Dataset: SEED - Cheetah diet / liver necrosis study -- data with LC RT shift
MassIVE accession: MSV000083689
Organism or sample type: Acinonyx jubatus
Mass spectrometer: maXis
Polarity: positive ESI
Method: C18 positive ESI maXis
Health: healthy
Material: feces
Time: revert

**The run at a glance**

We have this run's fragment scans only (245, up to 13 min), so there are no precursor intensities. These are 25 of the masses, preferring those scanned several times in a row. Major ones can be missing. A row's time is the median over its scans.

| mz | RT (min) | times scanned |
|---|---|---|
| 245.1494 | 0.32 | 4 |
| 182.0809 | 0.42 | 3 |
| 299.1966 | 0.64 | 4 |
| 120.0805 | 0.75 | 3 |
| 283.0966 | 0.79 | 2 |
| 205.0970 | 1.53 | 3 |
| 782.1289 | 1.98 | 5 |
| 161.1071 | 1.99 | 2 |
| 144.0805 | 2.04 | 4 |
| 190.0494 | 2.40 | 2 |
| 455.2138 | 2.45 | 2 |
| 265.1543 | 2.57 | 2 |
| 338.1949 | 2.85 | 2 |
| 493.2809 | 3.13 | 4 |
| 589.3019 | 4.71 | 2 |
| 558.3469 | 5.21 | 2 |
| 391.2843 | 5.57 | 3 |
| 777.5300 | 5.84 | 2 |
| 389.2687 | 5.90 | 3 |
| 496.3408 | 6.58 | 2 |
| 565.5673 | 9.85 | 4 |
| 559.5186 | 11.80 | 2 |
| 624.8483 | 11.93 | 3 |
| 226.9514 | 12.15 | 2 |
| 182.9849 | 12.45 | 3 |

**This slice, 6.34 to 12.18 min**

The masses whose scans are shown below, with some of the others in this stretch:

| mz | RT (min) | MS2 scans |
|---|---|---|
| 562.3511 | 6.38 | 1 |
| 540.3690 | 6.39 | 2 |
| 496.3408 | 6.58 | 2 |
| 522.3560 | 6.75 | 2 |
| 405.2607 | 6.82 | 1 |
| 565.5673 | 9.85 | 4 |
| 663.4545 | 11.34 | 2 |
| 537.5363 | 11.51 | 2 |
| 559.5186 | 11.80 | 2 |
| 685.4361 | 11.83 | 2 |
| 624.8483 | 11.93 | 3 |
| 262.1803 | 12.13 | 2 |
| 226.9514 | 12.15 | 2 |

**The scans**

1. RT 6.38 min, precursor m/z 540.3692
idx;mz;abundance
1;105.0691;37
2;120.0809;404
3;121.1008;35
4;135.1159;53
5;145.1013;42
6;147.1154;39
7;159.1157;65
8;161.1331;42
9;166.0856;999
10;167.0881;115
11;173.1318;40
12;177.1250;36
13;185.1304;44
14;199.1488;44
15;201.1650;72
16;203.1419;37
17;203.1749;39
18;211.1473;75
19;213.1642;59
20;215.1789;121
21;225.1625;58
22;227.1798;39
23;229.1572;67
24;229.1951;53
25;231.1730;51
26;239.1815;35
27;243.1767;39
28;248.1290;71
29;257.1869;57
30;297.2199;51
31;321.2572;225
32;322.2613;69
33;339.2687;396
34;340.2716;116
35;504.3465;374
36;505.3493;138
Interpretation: C33H49NO5, seen as [M+H]+. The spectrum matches Phe-DCA, CC(CCC(=O)NC(Cc1ccccc1)C(=O)O)C1CCC2C3CCC4CC(O)CCC4(C)C3CC(O)C12C (MSI level 2). Could also be Phenylalanine conjugated chenodeoxycholic acid (CC(CCC(=O)NC(Cc1ccccc1)C(=O)O)C1CCC2C3C(O)CC4CC(O)CCC4(C)C3CCC12C).
Peaks:
- 504.3465 = C33H46NO3+
- 339.2687 = C24H35O+
- 321.2572 = C24H33+
- 297.2199 = C21H29O+
- 248.1290 = C14H18NO3+
- 229.1951 = C17H25+
- 227.1798 = C17H23+
- 225.1625 = C17H21+
- 215.1789 = C16H23+
- 213.1642 = C16H21+
- 211.1473 = C16H19+
- 203.1419 = C14H19O+
- 199.1488 = C15H19+
- 173.1318 = C13H17+
- 166.0856 = C9H12NO2+
- 161.1331 = C12H17+
- 159.1157 = C12H15+
- 145.1013 = C11H13+
- 135.1159 = C10H15+
- 121.1008 = C9H13+
- 120.0809 = C8H10N+
- 105.0691 = C8H9+

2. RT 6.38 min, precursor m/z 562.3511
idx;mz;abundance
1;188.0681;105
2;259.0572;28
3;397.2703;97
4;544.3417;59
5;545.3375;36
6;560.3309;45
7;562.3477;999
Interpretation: Comes out with scan 1, and together they fit one molecule, C33H49NO5, as [M+H]+ there and [M+Na]+ here. [M+Na]+ of C33H49NO5: Phe-DCA, CC(CCC(=O)NC(Cc1ccccc1)C(=O)O)C1CCC2C3CCC4CC(O)CCC4(C)C3CC(O)C12C, or an isomer much like it. (p = 0.93). Likely class: Steroids and steroid derivatives.
Possible structures for C33H49NO5 [M+Na]+ (probability):
- Phe-DCA, CC(CCC(=O)NC(Cc1ccccc1)C(=O)O)C1CCC2C3CCC4CC(O)CCC4(C)C3CC(O)C12C, p=46%
- Phenylalanine conjugated chenodeoxycholic acid, CC(CCC(=O)NC(Cc1ccccc1)C(=O)O)C1CCC2C3C(O)CC4CC(O)CCC4(C)C3CCC12C, p=6%
- CC(CCC(=O)NC(Cc1ccccc1)C(=O)O)C1CCC2C3C(O)CC4CCCCC4(C)C3CC(O)C12C (in silico), p=4%
- something else, p=44%
Peaks:
- 562.3477 = C33H49NNaO5+ precursor
- 397.2703 = C24H38NaO3+
- 259.0572 = C12H12NaO5+
- 188.0681 = C9H11NNaO2+

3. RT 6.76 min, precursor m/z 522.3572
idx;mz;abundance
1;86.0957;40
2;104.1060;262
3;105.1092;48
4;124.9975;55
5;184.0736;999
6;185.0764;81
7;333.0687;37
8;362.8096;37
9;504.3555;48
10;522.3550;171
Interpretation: LPC 18:1, C26H52NO7P, [M+H]+; lysophosphatidylcholine by its class-specific fragments.
Peaks:
- 522.3550 = C26H53NO7P+ precursor
- 184.0736 = C5H15NO4P+
- 104.1060 = C5H14NO+
- 86.0957 = C5H12N+

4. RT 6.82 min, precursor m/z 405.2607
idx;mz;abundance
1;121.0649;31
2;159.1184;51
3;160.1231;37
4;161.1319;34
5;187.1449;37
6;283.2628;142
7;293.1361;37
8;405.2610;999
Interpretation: Likely formula C22H38O5 ([M+Na]+, ion C22H38NaO5+). (p = 0.91).
Possible structures for C22H38O5 [M+Na]+ (probability):
- Unoprostone, CCCCCCCC(=O)CCC1C(O)CC(O)C1CC=CCCCC(=O)O, p=5%
- dioctyl 2,3-dihydrofuran-4,5-dicarboxylate, CCCCCCCCOC(=O)C1=C(C(=O)OCCCCCCCC)OCC1, p=4%
- Triton X-45(n=4), CC(C)(C)CC(C)(C)c1ccc(OCCOCCOCCOCCO)cc1, p=3%
- something else, p=88%
Peaks:
- 405.2610 = C22H38NaO5+ precursor
- 293.1361 = C14H22NaO5+
- 283.2628 = C18H35O2+
- 161.1319 = C12H17+
- 121.0649 = C8H9O+

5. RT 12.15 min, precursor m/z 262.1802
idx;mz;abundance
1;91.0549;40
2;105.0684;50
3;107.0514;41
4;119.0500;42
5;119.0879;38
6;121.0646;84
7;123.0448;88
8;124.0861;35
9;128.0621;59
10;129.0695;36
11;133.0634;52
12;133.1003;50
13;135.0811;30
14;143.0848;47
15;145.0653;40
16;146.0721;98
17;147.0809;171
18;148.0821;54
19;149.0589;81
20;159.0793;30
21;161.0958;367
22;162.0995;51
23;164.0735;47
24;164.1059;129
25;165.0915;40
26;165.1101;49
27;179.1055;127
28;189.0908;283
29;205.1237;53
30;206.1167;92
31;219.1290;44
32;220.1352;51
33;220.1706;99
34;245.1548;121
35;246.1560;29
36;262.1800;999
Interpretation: Ion formula C16H24NO2+; adduct and structure open. (p = 0.98).
Peaks:
- 262.1800 = C16H24NO2+ precursor
- 206.1167 = C12H16NO2+
- 189.0908 = C12H13O2+
- 179.1055 = C11H15O2+
- 165.0915 = C10H13O2+
- 164.1059 = C10H14NO+
- 161.0958 = C11H13O+
- 159.0793 = C11H11O+
- 149.0589 = C9H9O2+
- 147.0809 = C10H11O+
- 146.0721 = C10H10O+•
- 145.0653 = C10H9O+
- 143.0848 = C11H11+
- 135.0811 = C9H11O+
- 133.1003 = C10H13+
- 129.0695 = C10H9+
- 128.0621 = C10H8+•
- 123.0448 = C7H7O2+
- 121.0646 = C8H9O+
- 119.0500 = C8H7O+
- 91.0549 = C7H7+

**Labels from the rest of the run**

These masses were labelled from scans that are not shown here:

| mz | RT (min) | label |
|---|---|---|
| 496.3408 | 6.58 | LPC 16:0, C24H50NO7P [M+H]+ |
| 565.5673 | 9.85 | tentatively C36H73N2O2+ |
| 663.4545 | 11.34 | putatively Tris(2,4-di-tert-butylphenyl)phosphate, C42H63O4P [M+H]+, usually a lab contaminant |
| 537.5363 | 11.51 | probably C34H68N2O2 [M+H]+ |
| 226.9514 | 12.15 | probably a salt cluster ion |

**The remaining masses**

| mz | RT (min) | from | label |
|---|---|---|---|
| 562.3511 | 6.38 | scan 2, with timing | probably [M+Na]+ of the molecule that gives 540.3690 (putatively Phe-DCA or an isomer) |
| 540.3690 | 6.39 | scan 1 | putatively Phe-DCA or an isomer, C33H49NO5 [M+H]+ |
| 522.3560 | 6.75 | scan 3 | LPC 18:1, C26H52NO7P [M+H]+ |
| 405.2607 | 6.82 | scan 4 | probably C22H38O5 [M+Na]+ |
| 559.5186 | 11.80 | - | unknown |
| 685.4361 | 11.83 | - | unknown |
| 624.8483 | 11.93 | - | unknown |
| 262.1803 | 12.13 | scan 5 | C16H24NO2+ |

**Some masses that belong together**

- At 6.39 min, 2 masses probably come from one molecule, putatively Phe-DCA or an isomer (C33H49NO5): 540.3690 [M+H]+ and 562.3511 [M+Na]+.